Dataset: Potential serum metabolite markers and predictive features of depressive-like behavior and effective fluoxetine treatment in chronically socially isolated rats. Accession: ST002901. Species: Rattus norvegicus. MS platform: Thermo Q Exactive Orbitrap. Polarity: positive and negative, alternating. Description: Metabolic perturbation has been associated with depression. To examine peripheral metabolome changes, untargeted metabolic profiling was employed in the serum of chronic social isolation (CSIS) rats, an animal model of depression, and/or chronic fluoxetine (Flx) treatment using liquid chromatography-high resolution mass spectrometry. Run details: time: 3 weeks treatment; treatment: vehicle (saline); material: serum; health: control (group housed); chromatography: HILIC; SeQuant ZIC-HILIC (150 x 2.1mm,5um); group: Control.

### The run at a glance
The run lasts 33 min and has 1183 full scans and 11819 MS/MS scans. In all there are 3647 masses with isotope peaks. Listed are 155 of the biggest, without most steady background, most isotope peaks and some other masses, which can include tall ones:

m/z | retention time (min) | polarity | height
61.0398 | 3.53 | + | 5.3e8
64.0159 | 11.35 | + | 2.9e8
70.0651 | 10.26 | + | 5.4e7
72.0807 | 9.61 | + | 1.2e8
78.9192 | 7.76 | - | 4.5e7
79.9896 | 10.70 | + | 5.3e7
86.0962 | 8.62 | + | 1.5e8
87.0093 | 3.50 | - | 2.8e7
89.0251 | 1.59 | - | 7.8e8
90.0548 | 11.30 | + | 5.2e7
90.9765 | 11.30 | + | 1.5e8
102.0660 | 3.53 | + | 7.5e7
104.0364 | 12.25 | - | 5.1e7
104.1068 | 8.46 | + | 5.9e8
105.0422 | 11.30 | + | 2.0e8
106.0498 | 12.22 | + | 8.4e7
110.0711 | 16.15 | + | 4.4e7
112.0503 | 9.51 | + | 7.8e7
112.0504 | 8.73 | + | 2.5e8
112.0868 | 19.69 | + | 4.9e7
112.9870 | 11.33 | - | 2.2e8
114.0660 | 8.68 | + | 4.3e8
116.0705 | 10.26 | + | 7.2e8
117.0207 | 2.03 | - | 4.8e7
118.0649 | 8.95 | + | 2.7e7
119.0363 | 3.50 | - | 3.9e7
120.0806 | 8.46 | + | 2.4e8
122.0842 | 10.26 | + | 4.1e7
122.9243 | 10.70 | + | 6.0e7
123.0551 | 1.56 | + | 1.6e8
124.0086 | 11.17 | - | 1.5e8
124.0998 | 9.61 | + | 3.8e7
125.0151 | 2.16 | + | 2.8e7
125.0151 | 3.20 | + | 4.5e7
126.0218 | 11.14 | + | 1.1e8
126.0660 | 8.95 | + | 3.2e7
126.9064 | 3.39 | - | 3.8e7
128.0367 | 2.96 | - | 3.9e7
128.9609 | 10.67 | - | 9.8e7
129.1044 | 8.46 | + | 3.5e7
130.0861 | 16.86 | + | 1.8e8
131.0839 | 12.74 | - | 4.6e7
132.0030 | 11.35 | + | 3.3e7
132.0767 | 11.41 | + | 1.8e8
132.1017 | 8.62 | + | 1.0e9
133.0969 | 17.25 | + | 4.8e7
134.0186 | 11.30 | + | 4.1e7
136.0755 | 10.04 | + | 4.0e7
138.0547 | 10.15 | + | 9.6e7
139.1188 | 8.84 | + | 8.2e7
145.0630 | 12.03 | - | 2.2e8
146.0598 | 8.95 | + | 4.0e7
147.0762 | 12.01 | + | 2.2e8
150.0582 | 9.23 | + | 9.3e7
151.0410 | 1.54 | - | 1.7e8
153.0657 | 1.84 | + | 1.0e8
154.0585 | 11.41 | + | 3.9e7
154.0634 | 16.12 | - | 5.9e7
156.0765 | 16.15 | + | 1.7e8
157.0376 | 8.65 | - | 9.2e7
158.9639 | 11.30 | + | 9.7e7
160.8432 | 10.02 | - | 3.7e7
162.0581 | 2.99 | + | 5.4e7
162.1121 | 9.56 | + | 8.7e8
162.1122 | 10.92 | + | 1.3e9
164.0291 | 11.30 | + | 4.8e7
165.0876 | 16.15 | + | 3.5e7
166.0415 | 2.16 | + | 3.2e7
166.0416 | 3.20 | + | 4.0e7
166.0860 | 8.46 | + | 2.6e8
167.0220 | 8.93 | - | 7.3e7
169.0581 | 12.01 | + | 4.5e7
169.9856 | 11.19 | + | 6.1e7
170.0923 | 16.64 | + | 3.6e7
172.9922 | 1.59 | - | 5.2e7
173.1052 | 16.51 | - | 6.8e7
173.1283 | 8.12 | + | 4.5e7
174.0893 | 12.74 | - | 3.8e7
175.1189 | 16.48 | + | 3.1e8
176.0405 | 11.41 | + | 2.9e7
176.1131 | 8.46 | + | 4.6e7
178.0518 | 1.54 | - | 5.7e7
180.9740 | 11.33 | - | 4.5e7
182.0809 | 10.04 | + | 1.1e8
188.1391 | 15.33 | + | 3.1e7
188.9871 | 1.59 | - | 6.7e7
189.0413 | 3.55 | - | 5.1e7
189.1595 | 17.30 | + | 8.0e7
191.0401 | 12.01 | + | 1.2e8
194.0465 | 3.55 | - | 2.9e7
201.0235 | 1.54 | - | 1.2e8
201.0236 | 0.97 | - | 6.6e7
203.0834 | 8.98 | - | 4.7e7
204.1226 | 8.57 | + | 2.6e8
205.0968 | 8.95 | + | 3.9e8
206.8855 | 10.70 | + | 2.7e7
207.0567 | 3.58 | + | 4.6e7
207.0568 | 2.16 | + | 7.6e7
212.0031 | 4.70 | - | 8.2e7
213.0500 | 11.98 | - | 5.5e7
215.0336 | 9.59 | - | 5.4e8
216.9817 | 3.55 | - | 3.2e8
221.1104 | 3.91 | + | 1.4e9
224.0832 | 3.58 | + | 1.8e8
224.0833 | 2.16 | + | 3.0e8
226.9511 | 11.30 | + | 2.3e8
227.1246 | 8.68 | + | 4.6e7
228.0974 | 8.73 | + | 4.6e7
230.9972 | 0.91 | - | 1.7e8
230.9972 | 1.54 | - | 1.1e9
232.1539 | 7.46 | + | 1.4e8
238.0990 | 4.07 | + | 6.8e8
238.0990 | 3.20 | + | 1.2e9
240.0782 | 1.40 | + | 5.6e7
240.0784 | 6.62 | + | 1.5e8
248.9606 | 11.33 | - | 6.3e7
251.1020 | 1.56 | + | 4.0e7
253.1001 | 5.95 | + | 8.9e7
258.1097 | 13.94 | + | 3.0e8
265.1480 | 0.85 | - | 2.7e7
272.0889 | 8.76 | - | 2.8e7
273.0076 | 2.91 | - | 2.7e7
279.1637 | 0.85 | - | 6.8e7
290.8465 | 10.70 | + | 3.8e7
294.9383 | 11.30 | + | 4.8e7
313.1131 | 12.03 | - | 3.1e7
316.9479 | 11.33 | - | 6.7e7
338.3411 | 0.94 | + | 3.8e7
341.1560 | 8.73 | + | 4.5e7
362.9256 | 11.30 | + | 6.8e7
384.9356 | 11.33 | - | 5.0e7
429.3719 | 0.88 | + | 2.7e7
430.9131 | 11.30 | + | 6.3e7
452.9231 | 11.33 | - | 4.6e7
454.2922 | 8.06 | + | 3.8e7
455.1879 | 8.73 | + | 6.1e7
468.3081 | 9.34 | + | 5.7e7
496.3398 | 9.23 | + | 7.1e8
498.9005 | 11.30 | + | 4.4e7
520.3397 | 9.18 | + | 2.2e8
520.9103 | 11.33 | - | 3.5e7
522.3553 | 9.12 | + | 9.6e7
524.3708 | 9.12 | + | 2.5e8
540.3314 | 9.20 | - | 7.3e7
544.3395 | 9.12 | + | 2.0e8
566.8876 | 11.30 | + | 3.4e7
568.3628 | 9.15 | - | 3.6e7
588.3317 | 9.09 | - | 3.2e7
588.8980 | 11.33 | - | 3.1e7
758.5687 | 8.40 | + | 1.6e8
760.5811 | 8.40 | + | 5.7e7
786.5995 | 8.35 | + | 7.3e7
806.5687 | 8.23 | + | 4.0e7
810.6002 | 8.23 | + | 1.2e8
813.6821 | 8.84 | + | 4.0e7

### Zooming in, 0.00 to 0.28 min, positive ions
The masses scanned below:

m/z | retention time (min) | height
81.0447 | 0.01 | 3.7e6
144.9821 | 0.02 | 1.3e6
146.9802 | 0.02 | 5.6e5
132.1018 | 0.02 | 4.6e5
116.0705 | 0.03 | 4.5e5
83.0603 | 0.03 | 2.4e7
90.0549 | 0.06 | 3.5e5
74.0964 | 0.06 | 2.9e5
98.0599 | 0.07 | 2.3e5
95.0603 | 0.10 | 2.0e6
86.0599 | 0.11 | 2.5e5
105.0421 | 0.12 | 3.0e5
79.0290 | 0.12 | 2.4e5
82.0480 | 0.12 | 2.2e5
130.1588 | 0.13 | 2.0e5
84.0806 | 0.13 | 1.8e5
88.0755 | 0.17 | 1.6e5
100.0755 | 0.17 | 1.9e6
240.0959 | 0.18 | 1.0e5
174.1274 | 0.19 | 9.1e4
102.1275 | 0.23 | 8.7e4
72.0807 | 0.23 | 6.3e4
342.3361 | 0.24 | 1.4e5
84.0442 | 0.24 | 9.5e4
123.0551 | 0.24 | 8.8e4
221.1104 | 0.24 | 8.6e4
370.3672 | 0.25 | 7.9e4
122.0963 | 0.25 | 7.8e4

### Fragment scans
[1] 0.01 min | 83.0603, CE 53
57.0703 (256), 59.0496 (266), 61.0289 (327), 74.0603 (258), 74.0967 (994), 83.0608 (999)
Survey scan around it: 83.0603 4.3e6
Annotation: The ion is C4H7N2+. A better scan would help confirm this. Much of the strong signal is not assigned to this ion.

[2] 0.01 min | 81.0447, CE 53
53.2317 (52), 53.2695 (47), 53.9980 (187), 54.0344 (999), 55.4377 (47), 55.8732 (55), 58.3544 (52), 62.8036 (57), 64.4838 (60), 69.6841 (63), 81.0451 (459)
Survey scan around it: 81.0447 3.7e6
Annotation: Ion C4H5N2+, likely [M+H]+ of C4H4N2; structure open. Estimated probability 0.88.
Peak assignments:
- 54.0344: C3H4N+ (HCN lost)
- 81.0451: C4H5N2+ (precursor)
Ranked candidates for C4H4N2 [M+H]+:
- Pyrimidine, c1cncnc1 (0.29)
- Pyridazine, c1ccnnc1 (0.07)
- Pyrazine, c1cnccn1 (0.07)
- something else (0.57)

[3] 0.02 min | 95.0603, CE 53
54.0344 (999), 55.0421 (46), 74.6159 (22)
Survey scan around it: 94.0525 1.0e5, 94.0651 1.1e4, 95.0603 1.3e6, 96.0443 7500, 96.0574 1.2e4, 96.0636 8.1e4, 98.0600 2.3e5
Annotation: The ion is C5H7N2+. Estimated probability 1.00.
Peak assignments:
- 54.0344: C3H4N+ (C2H3N lost)

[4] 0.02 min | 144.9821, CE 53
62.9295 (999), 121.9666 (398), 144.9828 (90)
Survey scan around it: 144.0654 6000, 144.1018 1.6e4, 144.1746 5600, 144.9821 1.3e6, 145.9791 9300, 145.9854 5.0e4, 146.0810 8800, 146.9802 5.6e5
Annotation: Reads as inorganic or metal-containing ion. Estimated probability 0.80.

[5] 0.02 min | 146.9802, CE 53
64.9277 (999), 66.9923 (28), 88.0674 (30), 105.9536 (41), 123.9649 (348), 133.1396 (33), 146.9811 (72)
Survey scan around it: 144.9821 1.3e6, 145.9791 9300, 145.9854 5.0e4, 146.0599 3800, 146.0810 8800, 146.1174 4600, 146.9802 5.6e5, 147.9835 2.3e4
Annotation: Reads as inorganic or metal-containing ion. Estimated probability 0.80.

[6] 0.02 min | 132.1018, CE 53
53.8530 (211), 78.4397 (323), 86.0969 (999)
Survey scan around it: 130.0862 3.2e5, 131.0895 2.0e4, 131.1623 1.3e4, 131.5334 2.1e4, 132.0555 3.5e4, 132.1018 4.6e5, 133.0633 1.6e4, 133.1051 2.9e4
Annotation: The ion is C6H14NO2+. Estimated probability 0.98. Class: Carboxylic acids and derivatives. A better scan would help confirm this.
Peak assignments:
- 86.0969: C5H12N+ (CH2O2 lost)
Ranked candidates for C6H13NO2 [M+H]+:
- Leucine, CC(C)CC(N)C(=O)O (0.13)
- Isoleucine, CCC(C)C(N)C(=O)O (0.09)
- Norleucine, CCCCC(N)C(=O)O (0.03)
- something else (0.75)

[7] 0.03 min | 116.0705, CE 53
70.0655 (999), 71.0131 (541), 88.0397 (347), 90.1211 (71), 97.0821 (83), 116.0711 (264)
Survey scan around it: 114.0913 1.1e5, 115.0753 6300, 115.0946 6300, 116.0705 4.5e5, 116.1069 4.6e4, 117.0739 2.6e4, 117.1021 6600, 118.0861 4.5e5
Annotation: Ion C5H10NO2+, likely [M+H]+ of C5H9NO2; structure open. Estimated probability 0.88. Class: Carboxylic acids and derivatives.
Peak assignments:
- 70.0655: C4H8N+ (CH2O2 lost)
- 71.0131: C3H3O2+ (C2H7N lost)
- 88.0397: C3H6NO2+ (C2H4 lost)
- 116.0711: C5H10NO2+ (precursor)
Ranked candidates for C5H9NO2 [M+H]+:
- Proline, O=C(O)C1CCCN1 (0.41)
- something else (0.59)

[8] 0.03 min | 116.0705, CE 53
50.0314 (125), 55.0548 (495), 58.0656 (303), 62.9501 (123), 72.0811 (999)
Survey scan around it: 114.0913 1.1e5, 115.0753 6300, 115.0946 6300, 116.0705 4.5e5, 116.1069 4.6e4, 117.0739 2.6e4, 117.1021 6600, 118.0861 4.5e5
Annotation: The ion is C5H10NO2+. Estimated probability 0.98.
Peak assignments:
- 55.0548: C4H7+ (CH3NO2 lost)
- 58.0656: C3H8N+ (C2H2O2 lost)
- 72.0811: C4H10N+ (CO2 lost)
Ranked candidates for C5H9NO2 [M+H]+:
- 4,4-dimethyl-1,3-oxazolidin-2-one, CC1(C)COC(=O)N1 (0.25)
- butan-2-ylidenecarbamic acid, CCC(C)=NC(=O)O (0.03)
- something else (0.72)

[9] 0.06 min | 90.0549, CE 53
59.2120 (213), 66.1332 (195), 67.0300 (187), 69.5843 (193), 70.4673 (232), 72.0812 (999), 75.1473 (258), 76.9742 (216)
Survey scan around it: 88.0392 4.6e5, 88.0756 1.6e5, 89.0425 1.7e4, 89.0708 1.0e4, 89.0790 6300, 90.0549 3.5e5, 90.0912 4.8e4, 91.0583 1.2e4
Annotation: The ion is C3H8NO2+. Much of the strong signal is not assigned to this ion.

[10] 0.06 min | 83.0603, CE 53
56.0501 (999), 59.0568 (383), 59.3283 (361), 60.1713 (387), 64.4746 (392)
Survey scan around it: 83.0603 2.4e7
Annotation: The ion is C4H7N2+. A better scan would help confirm this. Much of the strong signal is not assigned to this ion.

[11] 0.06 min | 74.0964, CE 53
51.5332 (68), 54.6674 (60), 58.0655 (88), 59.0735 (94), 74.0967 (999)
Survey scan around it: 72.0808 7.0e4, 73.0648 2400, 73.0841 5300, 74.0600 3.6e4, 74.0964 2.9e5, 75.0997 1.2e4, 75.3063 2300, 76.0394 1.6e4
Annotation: The ion is C4H12N+. Estimated probability 1.00. Class: Organonitrogen compounds.
Peak assignments:
- 58.0655: C3H8N+ (CH4 lost)
- 74.0967: C4H12N+ (precursor)

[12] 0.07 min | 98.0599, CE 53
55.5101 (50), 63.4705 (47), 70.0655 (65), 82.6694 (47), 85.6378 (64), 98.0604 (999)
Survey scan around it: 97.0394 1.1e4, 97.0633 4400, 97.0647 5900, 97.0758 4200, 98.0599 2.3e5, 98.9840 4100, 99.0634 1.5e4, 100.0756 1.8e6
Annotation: The ion is C5H8NO+. A better scan would help confirm this.

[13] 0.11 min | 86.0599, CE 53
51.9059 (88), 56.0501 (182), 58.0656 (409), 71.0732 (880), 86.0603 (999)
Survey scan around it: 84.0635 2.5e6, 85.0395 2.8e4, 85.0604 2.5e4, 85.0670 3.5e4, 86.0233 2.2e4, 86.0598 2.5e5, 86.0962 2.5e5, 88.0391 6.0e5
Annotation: Ion C4H8NO+, likely [M+H]+ of C4H7NO; structure open. The spectrum may be mixed.

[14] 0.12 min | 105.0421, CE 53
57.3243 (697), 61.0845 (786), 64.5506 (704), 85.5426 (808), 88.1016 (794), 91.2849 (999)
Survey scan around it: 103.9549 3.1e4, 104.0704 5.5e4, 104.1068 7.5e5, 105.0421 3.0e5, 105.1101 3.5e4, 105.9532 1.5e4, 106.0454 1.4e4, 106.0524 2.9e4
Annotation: The ion is C4H6N2Na+. Another ion of the same compound would help confirm this. Much of the strong signal is not assigned to this ion.

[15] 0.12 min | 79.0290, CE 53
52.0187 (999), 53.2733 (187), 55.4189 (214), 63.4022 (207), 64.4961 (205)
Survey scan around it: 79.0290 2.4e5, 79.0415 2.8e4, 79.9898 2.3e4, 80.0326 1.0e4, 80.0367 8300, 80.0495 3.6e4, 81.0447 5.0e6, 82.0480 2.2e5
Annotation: Ion C4H3N2+, likely [M+H]+ of C4H2N2; structure open. A better scan would help confirm this. Estimated probability 0.79.
Peak assignments:
- 52.0187: C3H2N+ (HCN lost)

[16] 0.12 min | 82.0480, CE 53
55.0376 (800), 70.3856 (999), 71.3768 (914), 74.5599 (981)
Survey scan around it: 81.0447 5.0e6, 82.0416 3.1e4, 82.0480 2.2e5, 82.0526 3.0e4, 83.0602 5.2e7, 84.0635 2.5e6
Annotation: The ion is C4H5N2+. The selected precursor is its M+1 isotope peak.

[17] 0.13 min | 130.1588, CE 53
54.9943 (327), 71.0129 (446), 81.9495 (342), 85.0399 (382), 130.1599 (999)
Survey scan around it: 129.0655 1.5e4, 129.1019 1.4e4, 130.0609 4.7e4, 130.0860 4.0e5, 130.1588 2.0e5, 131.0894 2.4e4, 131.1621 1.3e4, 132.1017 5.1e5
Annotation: The ion is C8H20N+. Much of the strong signal is not assigned to this ion. The spectrum may be mixed.

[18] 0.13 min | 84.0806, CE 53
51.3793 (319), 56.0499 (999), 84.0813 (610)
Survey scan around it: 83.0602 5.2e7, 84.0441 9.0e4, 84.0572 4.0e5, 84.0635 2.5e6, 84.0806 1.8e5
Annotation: The ion is C5H10N+. A better scan would help confirm this. Estimated probability 0.97. The spectrum may be mixed.
Peak assignments:
- 56.0499: C3H6N+ (C2H4 lost)
- 84.0813: C5H10N+ (precursor)

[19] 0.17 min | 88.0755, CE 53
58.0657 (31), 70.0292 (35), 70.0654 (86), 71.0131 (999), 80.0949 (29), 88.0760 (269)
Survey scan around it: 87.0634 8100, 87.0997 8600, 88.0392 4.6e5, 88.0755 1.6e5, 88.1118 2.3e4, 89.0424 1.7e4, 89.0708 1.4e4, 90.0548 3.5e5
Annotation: The ion is C4H10NO+. Much of the strong signal is not assigned to this ion. The spectrum may be mixed.

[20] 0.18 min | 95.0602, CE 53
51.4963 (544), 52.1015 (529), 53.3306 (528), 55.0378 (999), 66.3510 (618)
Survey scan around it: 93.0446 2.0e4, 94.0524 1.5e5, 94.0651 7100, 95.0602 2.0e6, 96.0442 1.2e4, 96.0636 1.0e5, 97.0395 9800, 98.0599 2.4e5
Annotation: The ion is C5H7N2+. A better scan would help confirm this. Much of the strong signal is not assigned to this ion.

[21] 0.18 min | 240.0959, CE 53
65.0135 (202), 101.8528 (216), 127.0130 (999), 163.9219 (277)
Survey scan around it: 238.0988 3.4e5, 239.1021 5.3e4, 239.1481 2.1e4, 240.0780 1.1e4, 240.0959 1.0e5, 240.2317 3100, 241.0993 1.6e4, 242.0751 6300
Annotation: The ion is C13H17ClNO+. The selected precursor is its M+2 isotope peak.

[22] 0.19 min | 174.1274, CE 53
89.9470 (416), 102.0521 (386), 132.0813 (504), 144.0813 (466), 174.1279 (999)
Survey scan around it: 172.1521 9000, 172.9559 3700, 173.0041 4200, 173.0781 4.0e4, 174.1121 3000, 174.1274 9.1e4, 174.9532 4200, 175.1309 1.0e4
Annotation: The ion is C12H16N+. Estimated probability 0.97.
Peak assignments:
- 132.0813: C9H10N+ (C3H6 lost)
- 144.0813: C10H10N+ (C2H6 lost)
- 174.1279: C12H16N+ (precursor)
Ranked candidates for C12H15N [M+H]+:
- 1,3,3-trimethyl-2-methylideneindole, C=C1N(C)c2ccccc2C1(C)C (0.07)
- CC1(C)C2Cc3ccncc3C1C2 (0.05)
- 2',7-dimethylspiro[1,2-dihydroindole-3,1'-cyclopropane], Cc1cccc2c1NCC21CC1C (0.04)
- something else (0.84)

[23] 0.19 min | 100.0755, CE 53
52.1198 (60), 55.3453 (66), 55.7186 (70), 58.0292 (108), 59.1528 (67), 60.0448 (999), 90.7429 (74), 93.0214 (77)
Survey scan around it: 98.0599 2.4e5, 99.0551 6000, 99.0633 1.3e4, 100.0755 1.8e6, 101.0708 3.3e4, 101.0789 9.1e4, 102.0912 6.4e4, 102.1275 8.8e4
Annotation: The ion is C5H10NO+. Estimated probability 0.99.
Peak assignments:
- 58.0292: C2H4NO+ (C3H6 lost)
- 60.0448: C2H6NO+ (C3H4 lost)
Ranked candidates for C5H9NO [M+H]+:
- alpha-Valerolactam, CCCC1NC1=O (0.12)
- 3-propan-2-ylaziridin-2-one, CC(C)C1NC1=O (0.04)
- something else (0.84)

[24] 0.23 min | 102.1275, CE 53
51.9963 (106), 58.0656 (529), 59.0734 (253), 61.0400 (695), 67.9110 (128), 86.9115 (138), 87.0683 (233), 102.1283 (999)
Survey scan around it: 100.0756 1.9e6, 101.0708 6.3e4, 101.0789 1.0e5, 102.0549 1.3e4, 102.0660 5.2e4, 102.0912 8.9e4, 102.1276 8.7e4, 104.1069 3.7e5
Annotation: Ion C6H16N+, likely [M+H]+ of C6H15N; structure open. The spectrum may be mixed.

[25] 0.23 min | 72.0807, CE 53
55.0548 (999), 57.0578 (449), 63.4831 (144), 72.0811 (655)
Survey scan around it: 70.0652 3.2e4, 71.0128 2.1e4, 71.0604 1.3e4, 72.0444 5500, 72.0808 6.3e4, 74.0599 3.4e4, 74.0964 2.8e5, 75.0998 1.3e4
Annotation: Ion C4H10N+, likely [M+H]+ of C4H9N; structure open. Estimated probability 0.92.
Peak assignments:
- 55.0548: C4H7+ (NH3 lost)
- 72.0811: C4H10N+ (precursor)
Ranked candidates:
- Pyrrolidine, C1CCNC1 as [M+H]+ (0.25)
- 1-amino-2-methylpropan-2-ol, CC(C)(O)CN as [M+H-H2O]+ (0.05)
- something else (0.70)

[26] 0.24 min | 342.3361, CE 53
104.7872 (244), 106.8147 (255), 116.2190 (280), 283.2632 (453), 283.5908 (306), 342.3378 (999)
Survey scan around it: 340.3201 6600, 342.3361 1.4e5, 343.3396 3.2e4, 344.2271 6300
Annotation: The ion is C21H44NO2+. A better scan would help confirm this.

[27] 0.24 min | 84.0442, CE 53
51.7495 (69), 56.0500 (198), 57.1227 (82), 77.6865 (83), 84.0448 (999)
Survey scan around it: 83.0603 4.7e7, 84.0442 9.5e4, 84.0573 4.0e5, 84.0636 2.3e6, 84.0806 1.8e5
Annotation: The ion is C4H6NO+. A better scan would help confirm this. The spectrum may be mixed.

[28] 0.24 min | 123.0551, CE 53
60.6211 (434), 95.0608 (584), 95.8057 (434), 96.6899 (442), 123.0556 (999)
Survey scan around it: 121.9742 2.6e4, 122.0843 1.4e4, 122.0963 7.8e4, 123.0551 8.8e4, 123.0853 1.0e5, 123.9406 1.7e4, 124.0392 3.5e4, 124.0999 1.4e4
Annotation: The ion is C6H7N2O+. A better scan would help confirm this. The spectrum may be mixed.

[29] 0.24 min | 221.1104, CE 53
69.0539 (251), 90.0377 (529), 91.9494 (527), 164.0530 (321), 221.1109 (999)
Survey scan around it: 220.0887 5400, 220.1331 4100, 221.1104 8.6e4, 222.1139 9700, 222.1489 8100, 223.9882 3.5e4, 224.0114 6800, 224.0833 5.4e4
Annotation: Best structure, with high confidence: Xylazine, Cc1cccc(C)c1NC1=NCCCS1 (C12H16N2S, [M+H]+). Estimated probability 0.96.
Peak assignments:
- 90.0377: C3H8NS+ (C9H9N lost)
- 164.0530: C9H10NS+ (C3H7N lost)
- 221.1109: C12H17N2S+ (precursor)
Ranked candidates for C12H16N2S [M+H]+:
- Xylazine, Cc1cccc(C)c1NC1=NCCCS1 (0.96)
- something else (0.04)

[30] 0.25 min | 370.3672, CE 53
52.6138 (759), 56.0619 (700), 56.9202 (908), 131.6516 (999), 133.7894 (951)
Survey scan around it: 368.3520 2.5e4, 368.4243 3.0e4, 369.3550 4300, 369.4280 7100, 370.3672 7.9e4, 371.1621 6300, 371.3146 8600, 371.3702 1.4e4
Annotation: Ion formula probably C23H48NO2+. A better scan would help confirm this. Much of the strong signal is not assigned to this ion.

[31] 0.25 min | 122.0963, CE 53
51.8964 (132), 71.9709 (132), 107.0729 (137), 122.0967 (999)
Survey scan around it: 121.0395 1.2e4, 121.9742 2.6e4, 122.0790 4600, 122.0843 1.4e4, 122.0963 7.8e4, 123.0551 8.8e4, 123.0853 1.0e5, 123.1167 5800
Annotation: Ion C8H12N+, likely [M+H]+ of C8H11N; structure open.

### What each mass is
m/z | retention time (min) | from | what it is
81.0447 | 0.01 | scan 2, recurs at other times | probably C4H4N2 [M+H]+ (perhaps background, or a peak's tail)
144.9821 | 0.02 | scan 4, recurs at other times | probably an inorganic or metal-containing ion (perhaps background, or a peak's tail)
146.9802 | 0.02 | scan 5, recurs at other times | probably an inorganic or metal-containing ion (perhaps background, or a peak's tail)
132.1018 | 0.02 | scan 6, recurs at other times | probably C6H14NO2+ (perhaps background, or a peak's tail)
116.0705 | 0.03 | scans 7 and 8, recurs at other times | probably C5H9NO2 [M+H]+ (perhaps background, or a peak's tail)
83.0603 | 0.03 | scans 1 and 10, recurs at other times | probably C4H7N2+ (the spectrum may be mixed) (perhaps background, or a peak's tail)
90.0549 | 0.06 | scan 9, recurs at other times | probably C3H8NO2+ (the spectrum may be mixed) (perhaps background, or a peak's tail)
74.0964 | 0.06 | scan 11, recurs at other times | C4H12N+ (perhaps background, or a peak's tail)
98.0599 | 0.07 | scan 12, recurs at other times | probably C5H8NO+ (perhaps background, or a peak's tail)
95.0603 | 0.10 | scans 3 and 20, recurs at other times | C5H7N2+ (perhaps background, or a peak's tail)
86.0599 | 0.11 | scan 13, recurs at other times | probably C4H7NO [M+H]+ (the spectrum may be mixed) (perhaps background, or a peak's tail)
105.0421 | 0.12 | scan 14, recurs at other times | probably C4H6N2Na+ (the spectrum may be mixed) (perhaps background, or a peak's tail)
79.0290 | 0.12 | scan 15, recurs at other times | probably C4H2N2 [M+H]+ (perhaps background, or a peak's tail)
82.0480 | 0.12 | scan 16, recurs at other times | perhaps an isotope peak of C4H5N2+ (perhaps background, or a peak's tail)
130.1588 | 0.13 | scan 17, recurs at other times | probably C8H20N+ (the spectrum may be mixed) (perhaps background, or a peak's tail)
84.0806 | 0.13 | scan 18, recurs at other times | probably C5H10N+ (the spectrum may be mixed) (perhaps background, or a peak's tail)
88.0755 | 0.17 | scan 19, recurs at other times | probably C4H10NO+ (the spectrum may be mixed) (perhaps background, or a peak's tail)
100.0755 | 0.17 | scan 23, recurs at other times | C5H10NO+ (perhaps background, or a peak's tail)
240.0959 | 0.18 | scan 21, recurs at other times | perhaps an isotope peak of C13H17ClNO+ (perhaps background, or a peak's tail)
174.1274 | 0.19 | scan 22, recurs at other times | C12H16N+ (perhaps background, or a peak's tail)
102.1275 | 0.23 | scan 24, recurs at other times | probably C6H15N [M+H]+ (the spectrum may be mixed) (perhaps background, or a peak's tail)
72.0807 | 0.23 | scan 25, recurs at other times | probably C4H9N [M+H]+ (perhaps background, or a peak's tail)
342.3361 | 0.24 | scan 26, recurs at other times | probably C21H44NO2+ (perhaps background, or a peak's tail)
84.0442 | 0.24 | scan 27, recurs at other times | probably C4H6NO+ (the spectrum may be mixed) (perhaps background, or a peak's tail)
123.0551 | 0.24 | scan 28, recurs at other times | probably C6H7N2O+ (the spectrum may be mixed) (perhaps background, or a peak's tail)
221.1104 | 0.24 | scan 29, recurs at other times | Xylazine, C12H16N2S [M+H]+ (perhaps background, or a peak's tail)
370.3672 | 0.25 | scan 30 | tentatively C23H48NO2+ (the spectrum may be mixed)
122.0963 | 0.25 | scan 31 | probably C8H11N [M+H]+